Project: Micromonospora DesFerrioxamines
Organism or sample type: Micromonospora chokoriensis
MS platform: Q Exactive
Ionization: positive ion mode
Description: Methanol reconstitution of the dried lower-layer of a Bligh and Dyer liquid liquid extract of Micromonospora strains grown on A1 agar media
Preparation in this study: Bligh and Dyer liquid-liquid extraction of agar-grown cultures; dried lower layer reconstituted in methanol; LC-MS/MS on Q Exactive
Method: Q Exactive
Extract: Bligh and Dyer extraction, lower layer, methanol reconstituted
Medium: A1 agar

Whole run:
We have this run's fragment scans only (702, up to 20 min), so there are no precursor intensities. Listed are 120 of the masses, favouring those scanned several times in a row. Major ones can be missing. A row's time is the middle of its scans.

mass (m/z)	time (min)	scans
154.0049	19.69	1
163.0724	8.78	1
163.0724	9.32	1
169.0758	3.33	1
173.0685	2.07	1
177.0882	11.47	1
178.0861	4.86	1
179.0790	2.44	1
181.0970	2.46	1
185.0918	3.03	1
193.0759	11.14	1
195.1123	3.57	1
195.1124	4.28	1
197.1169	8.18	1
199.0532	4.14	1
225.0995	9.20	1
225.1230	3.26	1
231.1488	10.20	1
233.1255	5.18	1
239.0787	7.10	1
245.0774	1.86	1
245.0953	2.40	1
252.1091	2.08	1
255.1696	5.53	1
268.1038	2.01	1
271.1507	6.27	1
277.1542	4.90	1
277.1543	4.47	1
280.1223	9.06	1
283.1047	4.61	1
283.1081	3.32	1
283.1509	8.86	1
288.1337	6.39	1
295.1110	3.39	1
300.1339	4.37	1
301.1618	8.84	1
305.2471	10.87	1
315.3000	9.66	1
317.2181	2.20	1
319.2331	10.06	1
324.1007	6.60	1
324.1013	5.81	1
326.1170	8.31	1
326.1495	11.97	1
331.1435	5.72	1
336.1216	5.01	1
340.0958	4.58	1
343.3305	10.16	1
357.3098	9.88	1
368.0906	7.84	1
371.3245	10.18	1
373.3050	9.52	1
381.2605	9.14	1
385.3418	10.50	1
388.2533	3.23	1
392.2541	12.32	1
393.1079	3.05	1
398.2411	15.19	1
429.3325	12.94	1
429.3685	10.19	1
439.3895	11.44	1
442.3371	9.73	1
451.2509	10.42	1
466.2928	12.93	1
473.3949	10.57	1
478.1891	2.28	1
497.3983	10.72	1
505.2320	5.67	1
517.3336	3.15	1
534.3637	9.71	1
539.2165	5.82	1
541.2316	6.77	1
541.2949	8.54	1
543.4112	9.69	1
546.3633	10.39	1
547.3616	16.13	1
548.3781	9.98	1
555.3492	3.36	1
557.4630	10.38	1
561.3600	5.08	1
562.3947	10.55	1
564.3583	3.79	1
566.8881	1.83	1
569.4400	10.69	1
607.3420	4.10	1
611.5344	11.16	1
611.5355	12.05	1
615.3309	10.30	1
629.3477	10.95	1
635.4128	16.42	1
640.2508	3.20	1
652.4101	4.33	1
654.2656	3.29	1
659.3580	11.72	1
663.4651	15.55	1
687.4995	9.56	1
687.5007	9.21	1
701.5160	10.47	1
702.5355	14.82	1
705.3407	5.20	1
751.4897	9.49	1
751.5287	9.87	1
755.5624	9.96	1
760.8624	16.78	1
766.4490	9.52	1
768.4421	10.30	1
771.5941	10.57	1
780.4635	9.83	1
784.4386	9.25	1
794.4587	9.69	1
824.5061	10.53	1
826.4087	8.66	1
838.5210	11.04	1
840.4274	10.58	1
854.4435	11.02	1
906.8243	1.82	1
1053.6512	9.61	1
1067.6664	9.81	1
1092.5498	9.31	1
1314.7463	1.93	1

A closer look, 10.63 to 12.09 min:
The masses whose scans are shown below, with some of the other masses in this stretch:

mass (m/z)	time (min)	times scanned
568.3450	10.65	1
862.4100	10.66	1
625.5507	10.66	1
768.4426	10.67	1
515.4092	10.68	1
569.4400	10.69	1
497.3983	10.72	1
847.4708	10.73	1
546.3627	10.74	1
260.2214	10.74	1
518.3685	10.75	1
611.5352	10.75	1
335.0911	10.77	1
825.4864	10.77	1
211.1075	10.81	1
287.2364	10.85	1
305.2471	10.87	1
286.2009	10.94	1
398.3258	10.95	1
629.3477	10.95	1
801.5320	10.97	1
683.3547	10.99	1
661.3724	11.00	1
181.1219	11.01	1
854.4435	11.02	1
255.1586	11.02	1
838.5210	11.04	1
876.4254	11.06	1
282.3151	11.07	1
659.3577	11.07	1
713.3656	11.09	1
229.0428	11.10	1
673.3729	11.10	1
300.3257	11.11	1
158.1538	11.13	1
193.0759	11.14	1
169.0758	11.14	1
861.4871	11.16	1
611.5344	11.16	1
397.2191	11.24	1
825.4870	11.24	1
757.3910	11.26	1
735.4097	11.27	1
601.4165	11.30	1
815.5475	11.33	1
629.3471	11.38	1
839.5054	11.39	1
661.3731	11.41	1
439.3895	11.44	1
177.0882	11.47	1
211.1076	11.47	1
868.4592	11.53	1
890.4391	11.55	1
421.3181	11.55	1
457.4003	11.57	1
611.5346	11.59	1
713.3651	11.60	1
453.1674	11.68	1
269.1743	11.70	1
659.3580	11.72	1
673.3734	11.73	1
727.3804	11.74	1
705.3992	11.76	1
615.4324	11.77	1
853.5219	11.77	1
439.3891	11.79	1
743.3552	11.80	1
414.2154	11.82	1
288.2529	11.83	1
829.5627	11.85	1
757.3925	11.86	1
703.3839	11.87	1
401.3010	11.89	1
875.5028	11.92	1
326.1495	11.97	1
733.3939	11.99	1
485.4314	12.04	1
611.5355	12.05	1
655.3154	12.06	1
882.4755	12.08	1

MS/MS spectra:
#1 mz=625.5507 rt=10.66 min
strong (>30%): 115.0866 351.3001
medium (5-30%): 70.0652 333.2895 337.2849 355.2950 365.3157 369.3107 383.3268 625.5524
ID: [M+H]+ of C37H72N2O5; a weak lead is CCCCCCCCCCCCCCCC(=O)OC(CCCCCCCCCCCCC)CC(=O)NC(CCCN)C(=O)O or something close to it. Likely class: Carboxylic acids and derivatives.
Assigned peaks: 625.5524 precursor | 383.3268 C22H43N2O3+ | 369.3107 C21H41N2O3+ | 365.3157 C22H41N2O2+ | 355.2950 C20H39N2O3+ | 351.3001 C21H39N2O2+ | 337.2849 C20H37N2O2+ | 333.2895 C21H37N2O+ | 115.0866 C5H11N2O+ | 70.0652 C4H8N+
Structure candidates for C37H72N2O5 [M+H]+, most likely first: CCCCCCCCCCCCCCCC(=O)OC(CCCCCCCCCCCCC)CC(=O)NC(CCCN)C(=O)O (0.42) | CCCCCCCCCCCCCCCC(=O)OC(CCCCCCCC)CCCCCCC(=O)NC(CCCN)C(=O)O (0.04) | something else (0.54)

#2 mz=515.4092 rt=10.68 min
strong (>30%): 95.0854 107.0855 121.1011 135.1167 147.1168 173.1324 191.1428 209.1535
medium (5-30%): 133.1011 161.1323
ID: Composition C33H55O4+; not identified further.
Assigned peaks: 209.1535 C13H21O2+ | 191.1428 C13H19O+ | 173.1324 C13H17+ | 161.1323 C12H17+ | 147.1168 C11H15+ | 135.1167 C10H15+ | 133.1011 C10H13+ | 121.1011 C9H13+ | 107.0855 C8H11+ | 95.0854 C7H11+

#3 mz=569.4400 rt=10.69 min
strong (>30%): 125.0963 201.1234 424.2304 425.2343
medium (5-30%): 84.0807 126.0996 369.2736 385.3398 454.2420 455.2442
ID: By mass alone: 125.0963 C8H13O+, 84.0807 C5H10N+.

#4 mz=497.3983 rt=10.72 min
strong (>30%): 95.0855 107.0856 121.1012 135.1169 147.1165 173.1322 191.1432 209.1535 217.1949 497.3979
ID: By mass alone: 173.1322 C13H17+, 147.1165 C11H15+, 135.1169 C10H15+, 121.1012 C9H13+, 107.0856 C8H11+, 95.0855 C7H11+.

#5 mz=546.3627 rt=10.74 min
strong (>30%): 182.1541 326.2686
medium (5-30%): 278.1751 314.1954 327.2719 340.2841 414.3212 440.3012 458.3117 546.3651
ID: Formula only (level 4): C28H51NO9, [M+H]+.
Assigned peaks: 546.3651 precursor | 458.3117 C24H44NO7+ | 440.3012 C24H42NO6+ | 414.3212 C23H44NO5+ | 340.2841 C20H38NO3+ | 326.2686 C19H36NO3+ | 314.1954 C16H28NO5+ | 278.1751 C16H24NO3+ | 182.1541 C11H20NO+

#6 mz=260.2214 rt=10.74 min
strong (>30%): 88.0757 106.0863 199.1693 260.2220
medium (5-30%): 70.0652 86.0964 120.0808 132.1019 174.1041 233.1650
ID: [M+H]+ of C14H29NO3, probably N,N-bis(2-hydroxyethyl)decanamide, CCCCCCCCCC(=O)N(CCO)CCO.
Assigned peaks: 260.2220 precursor | 199.1693 C12H23O2+ | 132.1019 C6H14NO2+ | 120.0808 C8H10N+ | 106.0863 C4H12NO2+ | 88.0757 C4H10NO+ | 86.0964 C5H12N+ | 70.0652 C4H8N+
Structure candidates for C14H29NO3 [M+H]+, most likely first: N,N-bis(2-hydroxyethyl)decanamide, CCCCCCCCCC(=O)N(CCO)CCO (0.75) | something else (0.25)

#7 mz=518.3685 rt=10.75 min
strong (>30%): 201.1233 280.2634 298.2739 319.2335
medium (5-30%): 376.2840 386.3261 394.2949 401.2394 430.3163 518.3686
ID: Losses from the precursor: C5H8O4 to 386.3261.

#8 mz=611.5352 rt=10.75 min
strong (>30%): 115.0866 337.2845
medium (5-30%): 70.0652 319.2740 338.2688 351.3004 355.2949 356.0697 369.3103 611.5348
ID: Ion C36H71N2O5+, likely [M+H]+ of C36H70N2O5; structure open.
Assigned peaks: 611.5348 precursor | 369.3103 C21H41N2O3+ | 355.2949 C20H39N2O3+ | 351.3004 C21H39N2O2+ | 338.2688 C20H36NO3+ | 337.2845 C20H37N2O2+ | 319.2740 C20H35N2O+ | 115.0866 C5H11N2O+ | 70.0652 C4H8N+
Structure candidates for C36H70N2O5 [M+H]+, most likely first: CCCCCCCCCCCCCCCC(=O)OC(CCCCCCC)CCCCCCC(=O)NC(CCCN)C(=O)O (0.09) | CCCCCCCCCCCCCC(CC(=O)NC(CCCN)C(=O)O)OC(=O)CCCCCCCCCCCC(C)C (in silico) (0.04) | something else (0.87)

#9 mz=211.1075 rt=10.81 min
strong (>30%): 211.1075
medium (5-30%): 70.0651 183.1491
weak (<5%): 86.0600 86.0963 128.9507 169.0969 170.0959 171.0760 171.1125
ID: [M+H]+ of C10H14N2O3; a weak lead is Cyclic-Pro-hyp, O=C1C2CC(O)CN2C(=O)C2CCCN12 or something close to it. Likely class: Carboxylic acids and derivatives.
Assigned peaks: 211.1075 precursor | 171.0760 C7H11N2O3+ | 169.0969 C8H13N2O2+ | 86.0963 C5H12N+ | 86.0600 C4H8NO+ | 70.0651 C4H8N+

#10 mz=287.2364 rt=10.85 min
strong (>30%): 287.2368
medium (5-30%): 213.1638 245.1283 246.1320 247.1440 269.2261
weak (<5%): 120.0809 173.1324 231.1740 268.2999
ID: Losses from the precursor: H2O to 269.2261, C4H8 to 231.1740. By mass alone: 173.1324 C13H17+.

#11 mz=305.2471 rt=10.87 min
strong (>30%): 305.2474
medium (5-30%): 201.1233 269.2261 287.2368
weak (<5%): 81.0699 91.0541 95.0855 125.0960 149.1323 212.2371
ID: Ion C20H33O2+, likely [M+H]+ of C20H32O2; structure open.
Assigned peaks: 305.2474 precursor | 287.2368 C20H31O+ | 269.2261 C20H29+ | 149.1323 C11H17+ | 125.0960 C8H13O+ | 95.0855 C7H11+ | 91.0541 C7H7+ | 81.0699 C6H9+

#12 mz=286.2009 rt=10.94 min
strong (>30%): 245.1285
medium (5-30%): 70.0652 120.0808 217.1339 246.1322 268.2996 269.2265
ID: By mass alone: 70.0652 C4H8N+.

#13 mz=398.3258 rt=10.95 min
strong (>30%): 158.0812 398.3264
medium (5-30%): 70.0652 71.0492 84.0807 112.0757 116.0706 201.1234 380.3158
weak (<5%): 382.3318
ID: Best ion formula, uncertain: C23H44NO4+. Likely class: Carboxylic acids and derivatives.
Assigned peaks: 398.3264 precursor | 380.3158 C23H42NO3+ | 158.0812 C7H12NO3+ | 116.0706 C5H10NO2+ | 112.0757 C6H10NO+ | 84.0807 C5H10N+ | 71.0492 C4H7O+ | 70.0652 C4H8N+

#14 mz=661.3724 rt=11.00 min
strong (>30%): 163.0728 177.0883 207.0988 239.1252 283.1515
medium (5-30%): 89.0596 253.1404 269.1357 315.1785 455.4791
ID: By mass alone: 89.0596 C4H9O2+.

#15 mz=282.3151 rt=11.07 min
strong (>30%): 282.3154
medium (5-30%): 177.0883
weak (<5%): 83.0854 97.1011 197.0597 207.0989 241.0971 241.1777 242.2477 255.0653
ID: Composition C19H40N+; not identified further. This ion alone may not settle the call.

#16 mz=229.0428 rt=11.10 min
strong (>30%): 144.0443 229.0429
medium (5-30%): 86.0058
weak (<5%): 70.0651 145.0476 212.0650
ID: [M+H]+ of C12H8N2OS, probably Indothiazinone, O=C(c1nccs1)c1c[nH]c2ccccc12. Likely class: Indoles and derivatives.
Assigned peaks: 229.0429 precursor | 144.0443 C9H6NO+ | 86.0058 C3H4NS+
Structure candidates for C12H8N2OS [M+H]+, most likely first: Indothiazinone, O=C(c1nccs1)c1c[nH]c2ccccc12 (0.80) | something else (0.20)

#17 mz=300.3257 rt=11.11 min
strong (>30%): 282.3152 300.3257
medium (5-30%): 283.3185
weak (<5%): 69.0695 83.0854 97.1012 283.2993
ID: Ion C19H42NO+, likely [M+H]+ of C19H41NO; structure open.
Assigned peaks: 300.3257 precursor | 282.3152 C19H40N+
Structure candidates for C19H41NO [M+H]+, most likely first: 1-aminononadecan-2-ol, CCCCCCCCCCCCCCCCCC(O)CN (0.12) | something else (0.88)

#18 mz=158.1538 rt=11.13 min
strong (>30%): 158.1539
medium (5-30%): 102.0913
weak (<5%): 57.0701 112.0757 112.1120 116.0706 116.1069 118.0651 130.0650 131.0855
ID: Ion C9H20NO+, likely [M+H]+ of C9H19NO; structure open.
Assigned peaks: 158.1539 precursor | 116.1069 C6H14NO+ | 112.1120 C7H14N+ | 102.0913 C5H12NO+ | 57.0701 C4H9+

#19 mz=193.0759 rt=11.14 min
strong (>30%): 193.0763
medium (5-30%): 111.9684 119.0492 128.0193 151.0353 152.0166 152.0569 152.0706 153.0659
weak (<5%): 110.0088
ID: No annotation.

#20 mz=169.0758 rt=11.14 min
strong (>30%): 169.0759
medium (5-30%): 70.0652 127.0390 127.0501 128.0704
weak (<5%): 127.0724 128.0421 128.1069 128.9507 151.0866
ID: Best ion formula, uncertain: C11H9N2+. The call may need more than this one scan.

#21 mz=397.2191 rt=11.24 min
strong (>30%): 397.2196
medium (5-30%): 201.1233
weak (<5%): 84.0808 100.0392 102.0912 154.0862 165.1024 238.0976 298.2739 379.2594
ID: Candidate ion formulas, none certain: C17H29N6O5+, score 0.46. By mass alone: 165.1024 C9H13N2O+, 154.0862 C8H12NO2+, 102.0912 C5H12NO+, 100.0392 C4H6NO2+, 84.0808 C5H10N+.

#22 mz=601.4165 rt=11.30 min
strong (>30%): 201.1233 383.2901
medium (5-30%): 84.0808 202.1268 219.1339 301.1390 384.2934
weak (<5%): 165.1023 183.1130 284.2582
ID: Ion C30H57N4O8+, likely [M+H]+ of C30H56N4O8; structure open. Likely class: Fatty Acyls.
Assigned peaks: 383.2901 C21H39N2O4+ | 301.1390 C13H21N2O6+ | 219.1339 C9H19N2O4+ | 201.1233 C9H17N2O3+ | 84.0808 C5H10N+
Structure candidates for C30H56N4O8 [M+H]+, most likely first: tenacibactin H, CC(C)CCCCCCCCC(=O)N(O)CCCCCNC(=O)CCC(=O)N(O)CCCCCNC(=O)CCC(=O)O (0.09) | CCCCCCCCCCCC(=O)N(O)CCCCCNC(=O)CCC(=O)N(O)CCCCCNC(=O)CCC(=O)O (in silico) (0.03) | something else (0.88)

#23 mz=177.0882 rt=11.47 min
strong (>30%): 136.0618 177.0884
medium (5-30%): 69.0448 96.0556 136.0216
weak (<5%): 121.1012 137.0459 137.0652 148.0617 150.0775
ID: Best ion formula, uncertain: C7H9N6+.
Assigned peaks: 177.0884 precursor | 148.0617 C6H6N5+ | 136.0618 C5H6N5+ | 96.0556 C4H6N3+ | 69.0448 C3H5N2+

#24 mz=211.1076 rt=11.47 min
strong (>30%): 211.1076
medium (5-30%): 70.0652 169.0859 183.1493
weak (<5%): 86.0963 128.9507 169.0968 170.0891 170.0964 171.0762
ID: Best ion formula, uncertain: C10H15N2O3+. The call may need more than this one scan.
Assigned peaks: 211.1076 precursor | 171.0762 C7H11N2O3+ | 169.0968 C8H13N2O2+ | 169.0859 C9H13O3+ | 86.0963 C5H12N+ | 70.0652 C4H8N+
Structure candidates for C10H14N2O3 [M+H]+, most likely first: Cyclic-Pro-hyp, O=C1C2CC(O)CN2C(=O)C2CCCN12 (0.25) | something else (0.75)

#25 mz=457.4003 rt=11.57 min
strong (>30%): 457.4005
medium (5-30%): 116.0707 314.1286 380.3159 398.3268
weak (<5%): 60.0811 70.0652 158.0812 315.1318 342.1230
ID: Losses from the precursor: C3H9N to 398.3268. By mass alone: 158.0812 C7H12NO3+, 116.0707 C5H10NO2+, 70.0652 C4H8N+, 60.0811 C3H10N+.

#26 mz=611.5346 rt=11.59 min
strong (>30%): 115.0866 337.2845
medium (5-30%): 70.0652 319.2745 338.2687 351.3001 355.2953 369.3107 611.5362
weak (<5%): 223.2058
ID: Ion C36H71N2O5+, likely [M+H]+ of C36H70N2O5; structure open.
Assigned peaks: 611.5362 precursor | 369.3107 C21H41N2O3+ | 355.2953 C20H39N2O3+ | 351.3001 C21H39N2O2+ | 338.2687 C20H36NO3+ | 337.2845 C20H37N2O2+ | 319.2745 C20H35N2O+ | 223.2058 C15H27O+ | 115.0866 C5H11N2O+ | 70.0652 C4H8N+
Structure candidates for C36H70N2O5 [M+H]+, most likely first: CCCCCCCCCCCCCCCC(=O)OC(CCCCCCC)CCCCCCC(=O)NC(CCCN)C(=O)O (0.09) | CCCCCCCCCCCCCC(CC(=O)NC(CCCN)C(=O)O)OC(=O)CCCCCCCCCCCC(C)C (in silico) (0.04) | something else (0.87)

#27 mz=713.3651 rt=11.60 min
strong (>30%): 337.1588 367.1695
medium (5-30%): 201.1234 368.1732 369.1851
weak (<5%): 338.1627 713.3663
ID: No annotation.

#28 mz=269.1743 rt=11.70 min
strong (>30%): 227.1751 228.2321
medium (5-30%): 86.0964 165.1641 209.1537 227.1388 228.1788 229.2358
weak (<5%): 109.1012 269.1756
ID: By mass alone: 165.1641 C12H21+, 86.0964 C5H12N+.

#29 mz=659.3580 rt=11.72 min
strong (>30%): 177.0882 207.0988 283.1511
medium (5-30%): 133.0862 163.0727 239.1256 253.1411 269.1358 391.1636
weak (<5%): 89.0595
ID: Candidate ion formulas, none certain: C35H56NaO8S+, score 0.19. By mass alone: 133.0862 C6H13O3+.

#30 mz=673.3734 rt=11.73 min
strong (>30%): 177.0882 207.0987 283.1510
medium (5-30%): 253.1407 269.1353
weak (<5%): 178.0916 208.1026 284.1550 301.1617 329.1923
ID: Unknown.

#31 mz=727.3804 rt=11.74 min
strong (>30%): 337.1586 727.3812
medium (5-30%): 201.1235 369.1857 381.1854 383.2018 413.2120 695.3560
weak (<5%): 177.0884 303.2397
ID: Candidate ion formulas, none certain: C34H60N2NaO11S+, score 0.18. Losses from the precursor: CH4O to 695.3560.

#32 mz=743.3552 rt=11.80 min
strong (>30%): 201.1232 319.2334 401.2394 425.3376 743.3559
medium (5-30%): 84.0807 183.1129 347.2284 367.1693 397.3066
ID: Candidate ion formulas, none certain: C30H55N4O17+, score 0.42. By mass alone: 84.0807 C5H10N+.

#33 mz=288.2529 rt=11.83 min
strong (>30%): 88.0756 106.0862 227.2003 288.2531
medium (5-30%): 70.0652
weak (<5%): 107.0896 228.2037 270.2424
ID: Neutral formula C16H33NO3 ([M+H]+); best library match Lauryl diethanolamide, SMILES OCCN(CCO)C(=O)CCCCCCCCCCC. Chain, branch and double-bond positions are not determined.
Assigned peaks: 288.2531 precursor | 270.2424 C16H32NO2+ | 227.2003 C14H27O2+ | 106.0862 C4H12NO2+ | 88.0756 C4H10NO+ | 70.0652 C4H8N+

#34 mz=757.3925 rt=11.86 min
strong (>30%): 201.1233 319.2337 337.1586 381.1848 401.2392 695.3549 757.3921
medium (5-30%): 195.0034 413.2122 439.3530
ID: Unassigned.

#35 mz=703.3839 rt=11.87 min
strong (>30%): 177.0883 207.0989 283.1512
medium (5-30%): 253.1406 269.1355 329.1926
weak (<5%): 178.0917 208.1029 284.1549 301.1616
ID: No annotation.

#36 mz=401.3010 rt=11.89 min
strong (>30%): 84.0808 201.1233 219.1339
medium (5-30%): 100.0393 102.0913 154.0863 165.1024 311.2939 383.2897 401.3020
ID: Candidate ion formulas, none certain: C21H41N2O5+, score 0.90. Top candidate: [M+H]+ of C21H40N2O5. Assuming C21H41N2O5+: fragment formulas: 383.2897 C21H39N2O4+, 311.2939 C20H39O2+, 219.1339 C9H19N2O4+, 201.1233 C9H17N2O3+, 165.1024 C9H13N2O+, 154.0863 C8H12NO2+, 102.0913 C5H12NO+, 100.0393 C4H6NO2+, 84.0808 C5H10N+.

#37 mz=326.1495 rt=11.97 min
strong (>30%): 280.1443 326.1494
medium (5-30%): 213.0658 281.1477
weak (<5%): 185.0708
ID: Ion C18H20N3O3+, likely [M+H]+ of C18H19N3O3; structure open.
Assigned peaks: 326.1494 precursor | 280.1443 C17H18N3O+ | 213.0658 C12H9N2O2+
Structure candidates for C18H19N3O3 [M+H]+, most likely first: CC(C)CC(NC(=O)c1cc2c(cn1)[nH]c1ccccc12)C(=O)O (0.09) | CCC(C)C(NC(=O)c1cc2c(cn1)[nH]c1ccccc12)C(=O)O (0.05) | something else (0.86)

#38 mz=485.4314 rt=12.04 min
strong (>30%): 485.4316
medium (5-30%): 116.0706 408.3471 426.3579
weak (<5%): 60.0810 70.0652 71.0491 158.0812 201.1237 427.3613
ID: Candidate ion formulas, none certain: C28H57N2O4+, score 0.60. Top candidate: [M+H]+ of C28H56N2O4. Assuming C28H57N2O4+: fragments: 426.3579 C25H48NO4+, 408.3471 C25H46NO3+, 158.0812 C7H12NO3+, 116.0706 C5H10NO2+, 70.0652 C4H8N+, 60.0810 C3H10N+. Losses from the precursor: C3H9N to 426.3579.

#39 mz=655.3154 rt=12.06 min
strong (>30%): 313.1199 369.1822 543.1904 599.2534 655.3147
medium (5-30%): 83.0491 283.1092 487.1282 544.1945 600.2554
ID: Losses from the precursor: C4H8 to 599.2534. By mass alone: 83.0491 C5H7O+.

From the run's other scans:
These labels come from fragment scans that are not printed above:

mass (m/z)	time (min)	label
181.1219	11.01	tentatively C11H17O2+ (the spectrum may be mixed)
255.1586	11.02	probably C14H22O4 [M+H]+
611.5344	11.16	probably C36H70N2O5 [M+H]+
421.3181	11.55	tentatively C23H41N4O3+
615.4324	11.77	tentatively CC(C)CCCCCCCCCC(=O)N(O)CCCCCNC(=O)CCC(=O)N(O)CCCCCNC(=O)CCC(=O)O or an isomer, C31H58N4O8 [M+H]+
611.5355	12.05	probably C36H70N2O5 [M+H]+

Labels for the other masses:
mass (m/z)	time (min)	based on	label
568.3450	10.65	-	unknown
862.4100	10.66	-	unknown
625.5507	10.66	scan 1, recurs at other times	tentatively CCCCCCCCCCCCCCCC(=O)OC(CCCCCCCCCCCCC)CC(=O)NC(CCCN)C(=O)O or an isomer, C37H72N2O5 [M+H]+ (perhaps background, or a peak's tail)
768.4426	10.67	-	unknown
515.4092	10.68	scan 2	C33H55O4+
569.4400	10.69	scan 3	unknown
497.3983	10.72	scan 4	unknown
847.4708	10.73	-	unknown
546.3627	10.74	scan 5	probably C28H51NO9 [M+H]+
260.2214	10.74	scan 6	likely N,N-bis(2-hydroxyethyl)decanamide, C14H29NO3 [M+H]+, usually a lab contaminant
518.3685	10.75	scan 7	unknown
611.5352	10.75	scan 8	probably C36H70N2O5 [M+H]+
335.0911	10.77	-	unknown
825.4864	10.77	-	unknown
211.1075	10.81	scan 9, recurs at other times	tentatively Cyclic-Pro-hyp or an isomer, C10H14N2O3 [M+H]+ (perhaps background, or a peak's tail)
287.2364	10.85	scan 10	unknown
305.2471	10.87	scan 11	probably C20H32O2 [M+H]+
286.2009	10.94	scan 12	unknown
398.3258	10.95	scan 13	tentatively C23H44NO4+
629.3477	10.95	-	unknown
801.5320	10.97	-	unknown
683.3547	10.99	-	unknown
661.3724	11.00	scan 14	unknown
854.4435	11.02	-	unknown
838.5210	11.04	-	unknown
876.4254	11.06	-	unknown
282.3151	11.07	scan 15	probably C19H40N+
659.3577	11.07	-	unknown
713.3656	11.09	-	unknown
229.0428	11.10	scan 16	likely Indothiazinone, C12H8N2OS [M+H]+
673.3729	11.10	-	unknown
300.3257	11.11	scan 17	probably C19H41NO [M+H]+
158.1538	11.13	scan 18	probably C9H19NO [M+H]+
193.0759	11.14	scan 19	unknown
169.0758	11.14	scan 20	tentatively C11H9N2+
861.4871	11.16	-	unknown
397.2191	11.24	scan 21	unknown
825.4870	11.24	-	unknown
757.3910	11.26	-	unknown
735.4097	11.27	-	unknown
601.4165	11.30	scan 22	probably C30H56N4O8 [M+H]+
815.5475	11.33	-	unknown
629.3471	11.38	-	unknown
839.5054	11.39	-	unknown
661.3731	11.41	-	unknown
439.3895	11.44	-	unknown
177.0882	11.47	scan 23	tentatively C7H9N6+
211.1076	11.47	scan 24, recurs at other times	tentatively C10H15N2O3+ (perhaps background, or a peak's tail)
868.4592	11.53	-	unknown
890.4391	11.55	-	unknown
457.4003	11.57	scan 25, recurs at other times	unknown (perhaps background, or a peak's tail)
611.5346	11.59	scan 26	probably C36H70N2O5 [M+H]+
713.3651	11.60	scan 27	unknown
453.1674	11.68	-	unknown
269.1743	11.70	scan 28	unknown
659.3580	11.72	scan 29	unknown
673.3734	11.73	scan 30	unknown
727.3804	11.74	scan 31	unknown
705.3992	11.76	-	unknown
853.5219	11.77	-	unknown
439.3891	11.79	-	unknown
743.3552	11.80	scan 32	unknown
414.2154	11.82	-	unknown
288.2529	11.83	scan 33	putatively Lauryl diethanolamide or an isomer, C16H33NO3 [M+H]+, usually a lab contaminant
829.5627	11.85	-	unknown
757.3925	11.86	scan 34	unknown
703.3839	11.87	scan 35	unknown
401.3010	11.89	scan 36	unknown
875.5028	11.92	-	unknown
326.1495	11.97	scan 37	probably C18H19N3O3 [M+H]+
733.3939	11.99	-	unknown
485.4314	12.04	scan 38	unknown
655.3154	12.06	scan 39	unknown
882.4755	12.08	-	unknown